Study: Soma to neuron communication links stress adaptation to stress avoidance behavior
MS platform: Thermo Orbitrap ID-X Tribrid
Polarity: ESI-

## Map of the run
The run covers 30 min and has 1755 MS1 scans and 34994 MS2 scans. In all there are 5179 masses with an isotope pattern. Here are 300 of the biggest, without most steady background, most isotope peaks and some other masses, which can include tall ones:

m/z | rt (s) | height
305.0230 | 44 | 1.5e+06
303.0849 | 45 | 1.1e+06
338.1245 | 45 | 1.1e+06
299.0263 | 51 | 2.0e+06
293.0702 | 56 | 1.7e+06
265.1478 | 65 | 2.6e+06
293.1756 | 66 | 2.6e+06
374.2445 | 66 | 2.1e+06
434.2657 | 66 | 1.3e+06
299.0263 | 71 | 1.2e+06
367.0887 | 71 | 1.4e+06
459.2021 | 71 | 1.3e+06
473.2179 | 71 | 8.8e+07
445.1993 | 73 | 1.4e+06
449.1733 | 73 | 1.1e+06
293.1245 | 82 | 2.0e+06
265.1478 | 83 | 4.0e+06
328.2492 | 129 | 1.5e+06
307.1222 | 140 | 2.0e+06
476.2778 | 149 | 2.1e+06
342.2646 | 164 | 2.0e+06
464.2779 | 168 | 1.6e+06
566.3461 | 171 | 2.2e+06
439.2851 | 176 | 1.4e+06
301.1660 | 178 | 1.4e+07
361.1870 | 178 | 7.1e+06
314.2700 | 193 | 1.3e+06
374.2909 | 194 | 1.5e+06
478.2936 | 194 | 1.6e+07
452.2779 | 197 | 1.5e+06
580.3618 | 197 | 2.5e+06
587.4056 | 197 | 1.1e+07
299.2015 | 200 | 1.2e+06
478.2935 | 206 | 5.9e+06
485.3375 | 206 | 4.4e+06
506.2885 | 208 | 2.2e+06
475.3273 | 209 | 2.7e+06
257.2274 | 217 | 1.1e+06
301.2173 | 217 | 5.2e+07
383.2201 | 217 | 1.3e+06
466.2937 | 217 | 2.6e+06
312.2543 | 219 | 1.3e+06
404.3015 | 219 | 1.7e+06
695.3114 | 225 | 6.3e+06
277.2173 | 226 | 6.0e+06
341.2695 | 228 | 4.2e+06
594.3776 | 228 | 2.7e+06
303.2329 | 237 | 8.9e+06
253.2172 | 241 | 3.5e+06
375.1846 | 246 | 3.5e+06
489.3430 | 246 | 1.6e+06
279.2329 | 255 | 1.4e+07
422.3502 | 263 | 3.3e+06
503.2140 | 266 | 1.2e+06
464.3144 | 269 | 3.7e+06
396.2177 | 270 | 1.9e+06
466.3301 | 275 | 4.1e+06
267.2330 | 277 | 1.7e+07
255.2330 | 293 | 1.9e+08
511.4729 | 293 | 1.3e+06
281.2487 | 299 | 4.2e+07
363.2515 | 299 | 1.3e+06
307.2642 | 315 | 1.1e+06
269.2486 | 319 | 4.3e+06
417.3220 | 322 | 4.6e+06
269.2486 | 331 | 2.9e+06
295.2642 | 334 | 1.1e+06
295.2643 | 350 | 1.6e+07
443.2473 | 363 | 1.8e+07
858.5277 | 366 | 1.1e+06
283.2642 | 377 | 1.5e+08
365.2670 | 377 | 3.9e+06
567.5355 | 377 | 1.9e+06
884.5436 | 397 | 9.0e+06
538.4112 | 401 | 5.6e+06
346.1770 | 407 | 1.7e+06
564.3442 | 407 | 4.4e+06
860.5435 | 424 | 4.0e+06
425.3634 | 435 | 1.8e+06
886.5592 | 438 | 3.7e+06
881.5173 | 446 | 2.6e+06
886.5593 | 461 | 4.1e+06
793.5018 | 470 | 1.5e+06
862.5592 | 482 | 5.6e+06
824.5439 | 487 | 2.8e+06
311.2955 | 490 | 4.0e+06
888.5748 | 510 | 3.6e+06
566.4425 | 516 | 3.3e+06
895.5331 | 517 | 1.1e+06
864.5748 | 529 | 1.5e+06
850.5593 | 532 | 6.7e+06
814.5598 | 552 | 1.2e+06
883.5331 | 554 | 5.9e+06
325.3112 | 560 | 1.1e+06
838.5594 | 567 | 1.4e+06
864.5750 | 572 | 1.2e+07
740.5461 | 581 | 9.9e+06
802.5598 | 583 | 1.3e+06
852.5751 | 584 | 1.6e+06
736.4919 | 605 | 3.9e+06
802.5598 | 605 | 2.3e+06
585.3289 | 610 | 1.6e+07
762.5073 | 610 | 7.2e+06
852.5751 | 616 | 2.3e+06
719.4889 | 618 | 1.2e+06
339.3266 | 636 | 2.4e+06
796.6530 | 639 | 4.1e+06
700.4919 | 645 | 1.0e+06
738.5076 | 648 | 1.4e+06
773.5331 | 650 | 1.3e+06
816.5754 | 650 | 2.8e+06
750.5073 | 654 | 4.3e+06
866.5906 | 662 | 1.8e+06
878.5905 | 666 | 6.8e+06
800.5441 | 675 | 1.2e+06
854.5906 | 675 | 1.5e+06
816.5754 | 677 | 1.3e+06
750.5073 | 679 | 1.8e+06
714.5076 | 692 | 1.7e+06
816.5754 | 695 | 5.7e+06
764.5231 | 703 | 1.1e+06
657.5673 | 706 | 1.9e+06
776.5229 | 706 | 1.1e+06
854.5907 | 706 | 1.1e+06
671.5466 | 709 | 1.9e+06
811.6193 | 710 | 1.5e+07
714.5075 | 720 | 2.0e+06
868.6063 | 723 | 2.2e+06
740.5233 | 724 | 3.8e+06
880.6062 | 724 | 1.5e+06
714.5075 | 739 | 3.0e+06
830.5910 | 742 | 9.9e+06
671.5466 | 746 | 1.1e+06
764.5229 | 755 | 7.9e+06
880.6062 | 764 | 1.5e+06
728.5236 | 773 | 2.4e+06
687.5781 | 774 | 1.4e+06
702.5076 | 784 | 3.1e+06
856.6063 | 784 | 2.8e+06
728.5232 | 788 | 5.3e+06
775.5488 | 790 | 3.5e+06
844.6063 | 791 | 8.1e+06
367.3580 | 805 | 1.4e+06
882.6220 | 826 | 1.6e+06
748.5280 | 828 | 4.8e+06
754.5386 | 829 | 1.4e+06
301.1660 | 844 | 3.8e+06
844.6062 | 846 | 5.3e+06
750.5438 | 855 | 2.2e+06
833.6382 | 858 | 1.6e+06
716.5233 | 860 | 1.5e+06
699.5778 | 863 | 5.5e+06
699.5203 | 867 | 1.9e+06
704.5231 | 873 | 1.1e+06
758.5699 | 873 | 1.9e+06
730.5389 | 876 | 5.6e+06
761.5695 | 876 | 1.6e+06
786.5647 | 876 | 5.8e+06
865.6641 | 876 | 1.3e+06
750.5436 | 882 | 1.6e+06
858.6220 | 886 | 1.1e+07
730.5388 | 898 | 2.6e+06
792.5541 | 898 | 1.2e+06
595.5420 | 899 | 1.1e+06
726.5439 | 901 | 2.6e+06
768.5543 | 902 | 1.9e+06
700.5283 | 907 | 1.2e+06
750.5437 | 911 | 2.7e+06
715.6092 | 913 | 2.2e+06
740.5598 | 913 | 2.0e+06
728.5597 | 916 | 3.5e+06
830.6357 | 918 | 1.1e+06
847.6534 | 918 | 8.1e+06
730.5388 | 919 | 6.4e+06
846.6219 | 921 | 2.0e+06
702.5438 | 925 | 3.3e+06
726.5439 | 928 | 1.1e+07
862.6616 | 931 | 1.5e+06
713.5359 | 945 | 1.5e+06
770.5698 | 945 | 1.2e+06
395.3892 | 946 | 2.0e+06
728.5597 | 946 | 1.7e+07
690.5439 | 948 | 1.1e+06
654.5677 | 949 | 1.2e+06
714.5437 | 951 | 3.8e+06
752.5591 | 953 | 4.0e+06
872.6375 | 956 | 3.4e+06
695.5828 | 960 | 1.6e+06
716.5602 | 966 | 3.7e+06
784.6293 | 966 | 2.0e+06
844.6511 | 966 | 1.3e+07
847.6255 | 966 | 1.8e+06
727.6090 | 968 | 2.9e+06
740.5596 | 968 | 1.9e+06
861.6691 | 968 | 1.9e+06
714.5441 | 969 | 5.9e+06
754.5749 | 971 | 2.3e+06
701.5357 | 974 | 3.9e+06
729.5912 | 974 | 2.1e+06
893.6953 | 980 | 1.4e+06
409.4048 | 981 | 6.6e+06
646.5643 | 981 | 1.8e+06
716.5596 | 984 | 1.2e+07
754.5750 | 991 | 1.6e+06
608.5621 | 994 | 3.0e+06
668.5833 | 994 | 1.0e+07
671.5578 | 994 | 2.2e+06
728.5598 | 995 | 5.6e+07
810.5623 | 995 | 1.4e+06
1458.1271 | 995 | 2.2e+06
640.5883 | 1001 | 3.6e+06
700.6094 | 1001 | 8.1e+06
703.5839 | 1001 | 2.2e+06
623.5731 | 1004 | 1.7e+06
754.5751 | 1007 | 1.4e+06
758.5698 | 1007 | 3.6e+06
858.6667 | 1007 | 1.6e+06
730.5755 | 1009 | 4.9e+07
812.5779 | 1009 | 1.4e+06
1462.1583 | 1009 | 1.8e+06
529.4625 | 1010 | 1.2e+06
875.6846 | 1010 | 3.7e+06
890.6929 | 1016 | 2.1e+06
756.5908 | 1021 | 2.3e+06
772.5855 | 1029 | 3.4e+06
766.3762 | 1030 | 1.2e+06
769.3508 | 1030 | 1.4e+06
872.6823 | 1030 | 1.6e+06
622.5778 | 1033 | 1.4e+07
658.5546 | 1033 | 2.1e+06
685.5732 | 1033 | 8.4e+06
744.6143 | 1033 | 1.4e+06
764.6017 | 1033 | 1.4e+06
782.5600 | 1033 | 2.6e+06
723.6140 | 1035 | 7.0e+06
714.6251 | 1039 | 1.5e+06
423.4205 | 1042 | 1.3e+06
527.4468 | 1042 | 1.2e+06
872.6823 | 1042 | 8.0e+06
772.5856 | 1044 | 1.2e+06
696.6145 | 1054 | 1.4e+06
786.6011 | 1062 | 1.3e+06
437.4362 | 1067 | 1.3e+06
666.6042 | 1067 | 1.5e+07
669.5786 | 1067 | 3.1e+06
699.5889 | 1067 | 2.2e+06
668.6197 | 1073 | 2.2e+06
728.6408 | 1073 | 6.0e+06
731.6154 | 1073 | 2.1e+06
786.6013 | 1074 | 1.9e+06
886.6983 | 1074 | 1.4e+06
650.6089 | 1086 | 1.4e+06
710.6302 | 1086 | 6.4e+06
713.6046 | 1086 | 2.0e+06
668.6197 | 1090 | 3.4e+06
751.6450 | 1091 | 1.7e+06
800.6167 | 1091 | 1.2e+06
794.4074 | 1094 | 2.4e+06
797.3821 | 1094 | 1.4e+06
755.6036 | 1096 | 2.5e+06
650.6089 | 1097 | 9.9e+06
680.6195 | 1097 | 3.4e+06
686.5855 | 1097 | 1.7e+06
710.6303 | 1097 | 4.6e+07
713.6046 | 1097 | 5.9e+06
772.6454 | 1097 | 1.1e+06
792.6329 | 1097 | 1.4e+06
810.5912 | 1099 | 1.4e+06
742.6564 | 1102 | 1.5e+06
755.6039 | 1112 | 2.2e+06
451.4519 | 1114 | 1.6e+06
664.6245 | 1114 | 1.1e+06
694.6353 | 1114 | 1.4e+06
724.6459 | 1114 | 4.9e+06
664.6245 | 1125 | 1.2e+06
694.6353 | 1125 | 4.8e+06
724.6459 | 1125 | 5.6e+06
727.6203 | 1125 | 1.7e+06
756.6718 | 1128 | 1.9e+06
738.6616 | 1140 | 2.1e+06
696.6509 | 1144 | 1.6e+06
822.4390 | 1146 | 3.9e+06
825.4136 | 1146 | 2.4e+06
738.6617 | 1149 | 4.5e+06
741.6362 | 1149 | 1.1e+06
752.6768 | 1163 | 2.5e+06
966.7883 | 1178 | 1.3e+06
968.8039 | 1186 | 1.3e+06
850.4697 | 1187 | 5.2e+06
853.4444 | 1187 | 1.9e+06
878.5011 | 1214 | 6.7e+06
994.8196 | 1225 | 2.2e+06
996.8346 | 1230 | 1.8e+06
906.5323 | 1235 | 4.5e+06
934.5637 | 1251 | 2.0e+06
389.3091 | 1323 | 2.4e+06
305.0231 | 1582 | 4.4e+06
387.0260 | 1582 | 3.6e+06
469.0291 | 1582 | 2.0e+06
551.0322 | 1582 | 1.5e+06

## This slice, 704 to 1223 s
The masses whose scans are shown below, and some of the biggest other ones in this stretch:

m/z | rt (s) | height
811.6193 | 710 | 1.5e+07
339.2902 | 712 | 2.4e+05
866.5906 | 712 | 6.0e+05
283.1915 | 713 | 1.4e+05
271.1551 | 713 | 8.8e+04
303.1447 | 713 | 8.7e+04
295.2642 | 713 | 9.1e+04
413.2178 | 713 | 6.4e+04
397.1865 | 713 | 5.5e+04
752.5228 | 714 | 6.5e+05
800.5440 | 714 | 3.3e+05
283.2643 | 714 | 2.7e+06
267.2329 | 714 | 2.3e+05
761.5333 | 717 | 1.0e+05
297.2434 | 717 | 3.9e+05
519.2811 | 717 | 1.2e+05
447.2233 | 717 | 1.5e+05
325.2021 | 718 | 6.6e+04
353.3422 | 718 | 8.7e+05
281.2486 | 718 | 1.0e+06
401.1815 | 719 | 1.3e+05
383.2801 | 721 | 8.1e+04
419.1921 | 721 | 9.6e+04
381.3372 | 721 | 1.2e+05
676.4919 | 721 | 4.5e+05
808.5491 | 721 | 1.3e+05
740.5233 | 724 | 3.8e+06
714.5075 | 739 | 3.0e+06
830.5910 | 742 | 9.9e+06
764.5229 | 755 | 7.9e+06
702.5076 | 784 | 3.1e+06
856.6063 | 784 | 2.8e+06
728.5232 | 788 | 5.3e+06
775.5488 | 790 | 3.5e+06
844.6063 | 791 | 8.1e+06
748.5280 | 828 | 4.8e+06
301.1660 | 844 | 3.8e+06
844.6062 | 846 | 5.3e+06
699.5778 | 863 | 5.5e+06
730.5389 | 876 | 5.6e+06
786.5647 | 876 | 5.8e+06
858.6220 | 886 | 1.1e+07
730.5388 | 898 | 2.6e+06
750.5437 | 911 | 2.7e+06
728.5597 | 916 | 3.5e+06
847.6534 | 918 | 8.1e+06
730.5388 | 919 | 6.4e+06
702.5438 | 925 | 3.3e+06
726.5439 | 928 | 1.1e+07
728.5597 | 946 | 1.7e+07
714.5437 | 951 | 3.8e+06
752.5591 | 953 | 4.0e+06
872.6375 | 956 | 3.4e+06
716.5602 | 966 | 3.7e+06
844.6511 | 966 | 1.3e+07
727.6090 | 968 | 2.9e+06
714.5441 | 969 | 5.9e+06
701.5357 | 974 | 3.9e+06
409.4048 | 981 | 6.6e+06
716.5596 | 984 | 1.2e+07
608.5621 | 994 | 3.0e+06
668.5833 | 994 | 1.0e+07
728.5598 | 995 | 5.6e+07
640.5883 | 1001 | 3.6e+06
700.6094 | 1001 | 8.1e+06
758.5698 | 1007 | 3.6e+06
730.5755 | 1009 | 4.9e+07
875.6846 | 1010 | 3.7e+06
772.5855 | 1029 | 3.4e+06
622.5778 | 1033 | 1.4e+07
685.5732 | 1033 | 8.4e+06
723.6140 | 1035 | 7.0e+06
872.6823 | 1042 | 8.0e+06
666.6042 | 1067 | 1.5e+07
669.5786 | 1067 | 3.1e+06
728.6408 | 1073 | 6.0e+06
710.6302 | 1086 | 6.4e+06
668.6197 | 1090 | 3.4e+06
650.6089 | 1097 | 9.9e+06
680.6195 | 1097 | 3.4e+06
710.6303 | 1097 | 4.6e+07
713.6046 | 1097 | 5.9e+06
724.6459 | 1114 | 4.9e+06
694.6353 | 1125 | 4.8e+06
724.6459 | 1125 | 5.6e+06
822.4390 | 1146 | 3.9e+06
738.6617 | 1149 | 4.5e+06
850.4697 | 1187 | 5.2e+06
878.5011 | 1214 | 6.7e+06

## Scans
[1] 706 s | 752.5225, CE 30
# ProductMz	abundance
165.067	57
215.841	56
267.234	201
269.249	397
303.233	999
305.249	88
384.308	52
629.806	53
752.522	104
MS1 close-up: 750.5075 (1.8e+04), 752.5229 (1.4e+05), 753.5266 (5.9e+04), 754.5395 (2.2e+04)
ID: Tentative composition C42H75NO8P-.
Peak formulas, by exact mass:
  267.234: C17H31O2-
  269.249: C17H33O2-
  303.233: C20H31O2-
  305.249: C20H33O2-
  752.522: C42H75NO8P- (precursor)

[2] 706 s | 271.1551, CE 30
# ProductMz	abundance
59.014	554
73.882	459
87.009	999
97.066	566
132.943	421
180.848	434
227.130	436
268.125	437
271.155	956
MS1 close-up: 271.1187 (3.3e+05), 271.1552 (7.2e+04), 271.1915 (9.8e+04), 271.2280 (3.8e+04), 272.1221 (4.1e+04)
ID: Tentative composition C14H23O5-. The spectrum may be mixed.

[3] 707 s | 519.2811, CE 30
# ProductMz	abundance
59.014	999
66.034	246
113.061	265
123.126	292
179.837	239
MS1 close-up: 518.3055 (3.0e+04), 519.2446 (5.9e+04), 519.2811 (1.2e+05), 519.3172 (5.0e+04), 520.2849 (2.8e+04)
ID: Tentative composition C25H43O11-. A better scan would help confirm this.
Peak formulas, by exact mass:
  59.014: C2H3O2-
  113.061: C6H9O2-

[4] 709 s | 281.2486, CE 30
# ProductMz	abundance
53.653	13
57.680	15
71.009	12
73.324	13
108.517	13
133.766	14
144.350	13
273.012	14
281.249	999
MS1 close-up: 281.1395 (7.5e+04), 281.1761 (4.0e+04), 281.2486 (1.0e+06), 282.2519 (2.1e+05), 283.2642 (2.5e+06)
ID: The ion is C18H33O2-. A better scan would help confirm this.

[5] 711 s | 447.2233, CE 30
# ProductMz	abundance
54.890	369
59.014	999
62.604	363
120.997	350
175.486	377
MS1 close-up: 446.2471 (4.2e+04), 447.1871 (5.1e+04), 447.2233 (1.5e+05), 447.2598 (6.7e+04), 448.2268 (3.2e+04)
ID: The ion is C21H35O10-. A better scan would help confirm this. Much of the strong signal is not assigned to this ion.

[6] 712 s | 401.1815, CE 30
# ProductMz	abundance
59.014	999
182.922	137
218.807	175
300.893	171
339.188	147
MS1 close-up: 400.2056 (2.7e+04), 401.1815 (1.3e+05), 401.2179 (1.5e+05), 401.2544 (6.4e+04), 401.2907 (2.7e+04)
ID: Tentative composition C19H29O9-. The spectrum may be mixed.
Peak formulas, by exact mass:
  59.014: C2H3O2-

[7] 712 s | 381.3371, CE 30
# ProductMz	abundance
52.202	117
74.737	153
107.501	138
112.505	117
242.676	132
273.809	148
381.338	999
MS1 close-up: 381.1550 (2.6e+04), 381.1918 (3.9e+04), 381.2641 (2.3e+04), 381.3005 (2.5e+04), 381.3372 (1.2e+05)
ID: Tentative composition C24H45O3-. A better scan would help confirm this.

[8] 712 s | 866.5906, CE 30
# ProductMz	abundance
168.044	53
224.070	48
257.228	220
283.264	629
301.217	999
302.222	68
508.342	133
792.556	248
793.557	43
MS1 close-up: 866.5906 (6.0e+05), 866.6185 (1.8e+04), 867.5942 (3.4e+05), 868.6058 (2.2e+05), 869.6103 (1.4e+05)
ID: phosphatidylcholine; PC 18:0_20:5; C46H82NO8P; [M+CH3COO]-. Chain lengths come from the fragments; sn-positions and double-bond positions are open.
Peak formulas, by exact mass:
  168.044: C4H11NO4P-
  224.070: C7H15NO5P-
  257.228: C19H29-
  283.264: C18H35O2-
  301.217: C20H29O2-
  508.342: C25H51NO7P-
  792.556: C45H79NO8P- (loss of C3H6O2)

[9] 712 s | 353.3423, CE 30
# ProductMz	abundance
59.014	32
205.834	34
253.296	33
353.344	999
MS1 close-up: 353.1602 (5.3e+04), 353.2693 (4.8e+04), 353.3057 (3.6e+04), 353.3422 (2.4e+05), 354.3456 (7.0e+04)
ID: Tentative composition C23H45O2-. A better scan would help confirm this.

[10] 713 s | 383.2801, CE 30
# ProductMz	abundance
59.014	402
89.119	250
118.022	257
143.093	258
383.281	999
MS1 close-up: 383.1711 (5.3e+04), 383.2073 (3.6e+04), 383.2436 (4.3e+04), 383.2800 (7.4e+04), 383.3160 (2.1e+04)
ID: Tentative composition C22H39O5-. The spectrum may be mixed.

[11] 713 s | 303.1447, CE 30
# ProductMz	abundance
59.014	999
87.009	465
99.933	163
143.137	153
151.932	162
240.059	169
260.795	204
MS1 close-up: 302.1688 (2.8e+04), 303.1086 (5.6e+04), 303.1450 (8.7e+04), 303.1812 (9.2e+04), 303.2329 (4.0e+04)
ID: Tentative composition C14H23O7-. The spectrum may be mixed.
Peak formulas, by exact mass:
  59.014: C2H3O2-
  87.009: C3H3O3-

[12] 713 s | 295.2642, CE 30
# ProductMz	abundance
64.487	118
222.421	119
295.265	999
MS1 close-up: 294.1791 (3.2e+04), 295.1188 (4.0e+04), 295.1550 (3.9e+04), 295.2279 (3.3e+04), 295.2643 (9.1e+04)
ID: The ion is C19H35O2-. A better scan would help confirm this. The spectrum may be mixed.

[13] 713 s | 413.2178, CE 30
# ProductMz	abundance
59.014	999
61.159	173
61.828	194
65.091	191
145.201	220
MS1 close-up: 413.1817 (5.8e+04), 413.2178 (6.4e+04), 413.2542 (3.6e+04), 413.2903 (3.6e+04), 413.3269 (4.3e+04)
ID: Tentative composition C21H33O8-. A better scan would help confirm this. The spectrum may be mixed.
Peak formulas, by exact mass:
  59.014: C2H3O2-

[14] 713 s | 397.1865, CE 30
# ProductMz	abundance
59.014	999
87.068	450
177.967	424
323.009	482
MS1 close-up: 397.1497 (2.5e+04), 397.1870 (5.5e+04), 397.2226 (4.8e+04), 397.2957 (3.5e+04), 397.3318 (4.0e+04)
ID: The ion is C20H29O8-. Another ion of the same compound would help confirm this. The spectrum may be mixed.

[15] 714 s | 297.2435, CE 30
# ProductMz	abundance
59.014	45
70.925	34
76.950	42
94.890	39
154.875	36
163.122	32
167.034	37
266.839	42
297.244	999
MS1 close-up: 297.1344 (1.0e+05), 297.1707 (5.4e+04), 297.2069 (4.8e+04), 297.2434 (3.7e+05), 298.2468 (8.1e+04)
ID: Tentative composition C18H33O3-.

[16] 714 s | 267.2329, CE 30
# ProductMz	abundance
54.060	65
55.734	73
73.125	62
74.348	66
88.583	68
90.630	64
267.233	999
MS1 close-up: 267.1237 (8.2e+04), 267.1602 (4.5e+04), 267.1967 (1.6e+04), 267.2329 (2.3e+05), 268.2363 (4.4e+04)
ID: Tentative composition C17H31O2-. A better scan would help confirm this.

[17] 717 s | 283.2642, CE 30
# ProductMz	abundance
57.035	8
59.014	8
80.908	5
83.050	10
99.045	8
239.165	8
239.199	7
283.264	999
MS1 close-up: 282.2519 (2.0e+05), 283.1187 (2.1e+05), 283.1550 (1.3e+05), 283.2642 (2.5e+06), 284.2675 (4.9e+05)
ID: The ion is C18H35O2-. Possibly formed in the source.
Peak formulas, by exact mass:
  57.035: C3H5O-
  59.014: C2H3O2-
  83.050: C5H7O-
  99.045: C5H7O2- (loss of C13H28)
  283.264: C18H35O2- (precursor)

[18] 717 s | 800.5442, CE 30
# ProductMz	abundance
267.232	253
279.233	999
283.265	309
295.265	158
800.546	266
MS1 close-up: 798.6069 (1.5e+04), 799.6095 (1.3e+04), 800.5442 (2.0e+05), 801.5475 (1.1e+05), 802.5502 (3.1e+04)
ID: The ion is C43H79NO10P-. Likely class: Glycerophospholipids. Another ion of the same compound would help confirm this.
Peak formulas, by exact mass:
  267.232: C17H31O2-
  279.233: C18H31O2-
  283.265: C18H35O2-
  295.265: C19H35O2-
  800.546: C43H79NO10P- (precursor)

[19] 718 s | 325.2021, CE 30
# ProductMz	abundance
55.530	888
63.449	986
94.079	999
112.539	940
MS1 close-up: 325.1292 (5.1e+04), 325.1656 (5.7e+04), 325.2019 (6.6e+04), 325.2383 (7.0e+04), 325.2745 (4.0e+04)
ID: The ion is C18H29O5-. Another ion of the same compound would help confirm this. The spectrum may be mixed.

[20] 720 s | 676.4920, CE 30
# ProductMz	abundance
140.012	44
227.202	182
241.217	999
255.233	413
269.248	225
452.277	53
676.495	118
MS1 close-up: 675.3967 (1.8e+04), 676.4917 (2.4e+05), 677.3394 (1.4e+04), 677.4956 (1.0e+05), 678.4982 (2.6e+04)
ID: [M-H]- of PE 31:0, C36H72NO8P (rule-based lipid annotation). Only the total of carbons and double bonds is known.
Peak formulas, by exact mass:
  140.012: C2H7NO4P-
  227.202: C14H27O2-
  241.217: C15H29O2-
  255.233: C16H31O2-
  269.248: C17H33O2-
  452.277: C21H43NO7P-
  676.495: C36H71NO8P- (precursor)

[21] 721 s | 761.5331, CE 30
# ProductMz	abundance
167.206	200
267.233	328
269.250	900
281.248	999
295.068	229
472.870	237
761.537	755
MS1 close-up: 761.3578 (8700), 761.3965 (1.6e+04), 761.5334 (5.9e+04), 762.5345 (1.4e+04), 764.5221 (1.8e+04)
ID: Tentative composition C41H78O10P-.

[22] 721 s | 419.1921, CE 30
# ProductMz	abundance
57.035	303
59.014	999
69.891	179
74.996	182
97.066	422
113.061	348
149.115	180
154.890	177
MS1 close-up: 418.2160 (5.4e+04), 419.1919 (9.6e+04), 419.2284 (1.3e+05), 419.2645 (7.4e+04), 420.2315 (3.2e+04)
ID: The ion is C19H31O10-. A better scan would help confirm this. The spectrum may be mixed.
Peak formulas, by exact mass:
  57.035: C3H5O-
  59.014: C2H3O2-
  97.066: C6H9O-
  113.061: C6H9O2-

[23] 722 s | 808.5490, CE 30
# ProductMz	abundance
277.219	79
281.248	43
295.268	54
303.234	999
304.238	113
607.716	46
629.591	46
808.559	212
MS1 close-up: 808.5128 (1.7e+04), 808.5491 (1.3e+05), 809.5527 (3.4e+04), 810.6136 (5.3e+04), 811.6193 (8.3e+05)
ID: Likely formula C45H80NO9P ([M-H]-, ion C45H79NO9P-). Likely class: Glycerophospholipids.
Peak formulas, by exact mass:
  281.248: C18H33O2-
  303.234: C20H31O2-
  808.559: C45H79NO9P- (precursor)
Structure candidates for C45H80NO9P [M-H]-, most likely first:
  CCC=CCC=CCC=CCC=CCCCCCCC(=O)OC(COC(C)=O)COP(=O)(O)OCCNC(=O)CCCCCCCCCCCCCCCCC (0.05)
  CCC=CCC=CCC=CCC=CCCCCCCC(=O)OCC(COP(=O)(O)OCCNC(=O)CCCCCCCCCCCCCCCCC)OC(C)=O (0.05)
  other (0.90)

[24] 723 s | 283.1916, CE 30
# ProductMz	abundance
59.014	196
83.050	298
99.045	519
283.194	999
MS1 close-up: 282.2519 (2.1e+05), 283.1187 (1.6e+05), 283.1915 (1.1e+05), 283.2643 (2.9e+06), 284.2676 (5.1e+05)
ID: Likely formula C16H28O4 ([M-H]-, ion C16H27O4-). The spectrum may be mixed.
Peak formulas, by exact mass:
  59.014: C2H3O2-
  83.050: C5H7O-
  99.045: C5H7O2- (loss of C11H20O2)
  283.194: C16H27O4- (precursor)

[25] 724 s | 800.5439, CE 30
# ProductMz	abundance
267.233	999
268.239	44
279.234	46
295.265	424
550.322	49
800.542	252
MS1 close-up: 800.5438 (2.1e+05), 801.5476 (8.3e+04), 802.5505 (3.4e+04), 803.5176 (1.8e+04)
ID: Tentative composition C43H79NO10P-. A better scan would help confirm this.
Peak formulas, by exact mass:
  267.233: C17H31O2-
  295.265: C19H35O2-
  800.542: C43H79NO10P- (precursor)

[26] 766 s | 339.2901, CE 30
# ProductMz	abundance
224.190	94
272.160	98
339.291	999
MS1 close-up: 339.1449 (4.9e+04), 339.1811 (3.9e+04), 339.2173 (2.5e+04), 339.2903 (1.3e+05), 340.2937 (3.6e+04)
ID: Tentative composition C21H39O3-. A better scan would help confirm this. The spectrum may be mixed.

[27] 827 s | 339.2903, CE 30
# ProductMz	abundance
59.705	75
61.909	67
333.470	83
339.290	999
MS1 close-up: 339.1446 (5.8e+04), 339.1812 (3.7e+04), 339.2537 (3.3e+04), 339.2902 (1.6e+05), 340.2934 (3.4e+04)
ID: Tentative composition C21H39O3-. A better scan would help confirm this. The spectrum may be mixed.

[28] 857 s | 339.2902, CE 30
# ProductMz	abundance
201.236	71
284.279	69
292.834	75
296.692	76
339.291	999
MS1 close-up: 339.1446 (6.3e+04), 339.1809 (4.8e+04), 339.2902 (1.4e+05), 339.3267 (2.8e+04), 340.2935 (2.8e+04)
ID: Tentative composition C21H39O3-. The spectrum may be mixed.

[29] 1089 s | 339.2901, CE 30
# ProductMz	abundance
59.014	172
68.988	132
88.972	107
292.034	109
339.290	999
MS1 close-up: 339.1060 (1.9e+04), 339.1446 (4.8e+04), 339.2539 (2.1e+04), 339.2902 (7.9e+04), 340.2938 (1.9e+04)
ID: Tentative composition C21H39O3-. A better scan would help confirm this. The spectrum may be mixed.

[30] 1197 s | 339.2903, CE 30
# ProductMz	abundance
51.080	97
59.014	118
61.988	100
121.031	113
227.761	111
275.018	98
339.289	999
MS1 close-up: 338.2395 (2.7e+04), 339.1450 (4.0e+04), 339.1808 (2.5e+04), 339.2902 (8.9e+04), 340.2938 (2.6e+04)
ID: Tentative composition C21H39O3-. A better scan would help confirm this. The spectrum may be mixed.

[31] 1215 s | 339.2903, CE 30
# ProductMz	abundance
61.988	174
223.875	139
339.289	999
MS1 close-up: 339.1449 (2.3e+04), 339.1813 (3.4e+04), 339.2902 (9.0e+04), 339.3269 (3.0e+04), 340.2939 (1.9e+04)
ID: Tentative composition C21H39O3-. A better scan would help confirm this. The spectrum may be mixed.

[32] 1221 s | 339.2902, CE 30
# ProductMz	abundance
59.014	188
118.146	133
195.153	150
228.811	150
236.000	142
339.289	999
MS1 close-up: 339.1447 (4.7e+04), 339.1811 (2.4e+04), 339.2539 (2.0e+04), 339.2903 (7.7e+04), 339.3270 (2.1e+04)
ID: Tentative composition C21H39O3-. The spectrum may be mixed.

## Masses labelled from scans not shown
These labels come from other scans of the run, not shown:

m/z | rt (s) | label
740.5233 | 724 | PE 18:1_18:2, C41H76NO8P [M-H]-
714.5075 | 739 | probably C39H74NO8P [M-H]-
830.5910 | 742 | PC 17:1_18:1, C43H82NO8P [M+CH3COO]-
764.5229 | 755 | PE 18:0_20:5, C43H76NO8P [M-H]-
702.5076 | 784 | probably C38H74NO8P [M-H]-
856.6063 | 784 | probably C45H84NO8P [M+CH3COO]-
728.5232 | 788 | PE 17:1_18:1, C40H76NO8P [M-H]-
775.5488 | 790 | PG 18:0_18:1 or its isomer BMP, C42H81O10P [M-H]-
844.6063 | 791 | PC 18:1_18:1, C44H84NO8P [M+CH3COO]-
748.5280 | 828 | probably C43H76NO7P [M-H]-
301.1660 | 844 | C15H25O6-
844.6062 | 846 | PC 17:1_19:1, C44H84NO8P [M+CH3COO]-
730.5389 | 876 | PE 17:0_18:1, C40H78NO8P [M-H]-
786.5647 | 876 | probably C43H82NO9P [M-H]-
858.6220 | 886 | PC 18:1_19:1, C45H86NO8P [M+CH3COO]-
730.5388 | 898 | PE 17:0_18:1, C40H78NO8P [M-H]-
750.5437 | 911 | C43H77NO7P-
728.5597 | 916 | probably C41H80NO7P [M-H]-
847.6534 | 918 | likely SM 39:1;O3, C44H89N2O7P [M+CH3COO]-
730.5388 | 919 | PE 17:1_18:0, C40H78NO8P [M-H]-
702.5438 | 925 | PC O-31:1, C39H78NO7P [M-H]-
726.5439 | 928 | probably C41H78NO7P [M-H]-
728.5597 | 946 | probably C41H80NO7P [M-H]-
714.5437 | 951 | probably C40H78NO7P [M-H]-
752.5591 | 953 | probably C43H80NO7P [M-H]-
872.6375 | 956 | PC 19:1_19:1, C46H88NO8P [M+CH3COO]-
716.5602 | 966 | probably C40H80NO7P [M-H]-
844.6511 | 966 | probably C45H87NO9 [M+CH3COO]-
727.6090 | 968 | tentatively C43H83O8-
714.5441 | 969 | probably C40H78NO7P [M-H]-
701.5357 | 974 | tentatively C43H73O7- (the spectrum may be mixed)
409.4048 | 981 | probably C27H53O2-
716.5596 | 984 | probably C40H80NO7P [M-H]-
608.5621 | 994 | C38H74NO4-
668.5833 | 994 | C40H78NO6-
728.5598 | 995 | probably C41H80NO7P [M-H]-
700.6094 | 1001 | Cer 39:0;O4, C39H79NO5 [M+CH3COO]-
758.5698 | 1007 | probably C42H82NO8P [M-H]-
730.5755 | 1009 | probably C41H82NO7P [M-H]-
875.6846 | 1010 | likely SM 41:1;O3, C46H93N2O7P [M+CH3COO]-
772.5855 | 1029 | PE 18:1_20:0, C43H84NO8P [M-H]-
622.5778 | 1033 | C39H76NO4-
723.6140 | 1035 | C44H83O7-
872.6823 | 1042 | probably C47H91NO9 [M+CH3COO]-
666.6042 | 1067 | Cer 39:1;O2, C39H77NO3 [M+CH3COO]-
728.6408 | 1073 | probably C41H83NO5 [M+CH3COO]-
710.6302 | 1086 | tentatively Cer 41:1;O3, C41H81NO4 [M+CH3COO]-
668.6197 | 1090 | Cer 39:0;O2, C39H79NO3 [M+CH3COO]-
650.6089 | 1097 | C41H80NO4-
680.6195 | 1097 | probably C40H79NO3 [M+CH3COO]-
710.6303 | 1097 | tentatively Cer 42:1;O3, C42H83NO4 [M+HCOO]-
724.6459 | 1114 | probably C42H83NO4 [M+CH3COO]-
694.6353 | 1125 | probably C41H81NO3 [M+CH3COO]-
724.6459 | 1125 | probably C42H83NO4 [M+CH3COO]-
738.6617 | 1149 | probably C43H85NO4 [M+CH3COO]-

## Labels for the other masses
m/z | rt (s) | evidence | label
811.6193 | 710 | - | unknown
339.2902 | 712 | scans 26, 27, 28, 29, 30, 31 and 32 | tentatively C21H39O3- (the spectrum may be mixed)
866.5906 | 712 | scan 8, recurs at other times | PC 18:0_20:5, C46H82NO8P [M+CH3COO]- (perhaps background, or a peak's tail)
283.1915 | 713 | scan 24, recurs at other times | probably C16H28O4 [M-H]- (the spectrum may be mixed) (perhaps background, or a peak's tail)
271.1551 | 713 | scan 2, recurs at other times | tentatively C14H23O5- (the spectrum may be mixed) (perhaps background, or a peak's tail)
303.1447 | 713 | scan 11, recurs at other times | tentatively C14H23O7- (the spectrum may be mixed) (perhaps background, or a peak's tail)
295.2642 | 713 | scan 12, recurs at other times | probably C19H35O2- (the spectrum may be mixed) (perhaps background, or a peak's tail)
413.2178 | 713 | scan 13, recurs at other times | tentatively C21H33O8- (the spectrum may be mixed) (perhaps background, or a peak's tail)
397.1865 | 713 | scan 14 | probably C20H29O8- (the spectrum may be mixed)
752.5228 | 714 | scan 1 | tentatively C42H75NO8P-
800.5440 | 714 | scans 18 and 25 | probably C43H79NO10P-
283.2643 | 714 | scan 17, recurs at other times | C18H35O2- (perhaps background, or a peak's tail)
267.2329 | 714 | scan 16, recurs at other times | tentatively C17H31O2- (perhaps background, or a peak's tail)
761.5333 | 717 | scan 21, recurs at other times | tentatively C41H78O10P- (perhaps background, or a peak's tail)
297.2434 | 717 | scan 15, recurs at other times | tentatively C18H33O3- (perhaps background, or a peak's tail)
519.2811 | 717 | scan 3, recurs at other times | tentatively C25H43O11- (perhaps background, or a peak's tail)
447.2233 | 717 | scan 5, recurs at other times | probably C21H35O10- (the spectrum may be mixed) (perhaps background, or a peak's tail)
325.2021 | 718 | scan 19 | probably C18H29O5- (the spectrum may be mixed)
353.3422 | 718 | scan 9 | tentatively C23H45O2-
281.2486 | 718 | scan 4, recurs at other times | probably C18H33O2- (perhaps background, or a peak's tail)
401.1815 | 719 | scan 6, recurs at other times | tentatively C19H29O9- (the spectrum may be mixed) (perhaps background, or a peak's tail)
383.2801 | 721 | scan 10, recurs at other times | tentatively C22H39O5- (the spectrum may be mixed) (perhaps background, or a peak's tail)
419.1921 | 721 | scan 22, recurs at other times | probably C19H31O10- (the spectrum may be mixed) (perhaps background, or a peak's tail)
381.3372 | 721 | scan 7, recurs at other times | tentatively C24H45O3- (perhaps background, or a peak's tail)
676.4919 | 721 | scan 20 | PE 31:0, C36H72NO8P [M-H]-
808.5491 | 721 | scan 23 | probably C45H80NO9P [M-H]-
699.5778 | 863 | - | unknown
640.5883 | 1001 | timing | probably [M-H]- of the molecule that gives 700.6094 (Cer 39:0;O4)
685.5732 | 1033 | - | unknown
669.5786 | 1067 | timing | probably [M+NO3]- of the molecule that gives 666.6042 (Cer 39:1;O2)
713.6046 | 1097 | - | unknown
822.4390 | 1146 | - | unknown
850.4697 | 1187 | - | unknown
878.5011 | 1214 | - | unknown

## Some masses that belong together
- At 1001 s, 2 masses probably come from one molecule, Cer 39:0;O4 (C39H79NO5): 700.6094 [M+CH3COO]- and 640.5883 [M-H]-.
- At 1067 s, 2 masses probably come from one molecule, Cer 39:1;O2 (C39H77NO3): 666.6042 [M+CH3COO]- and 669.5786 [M+NO3]-.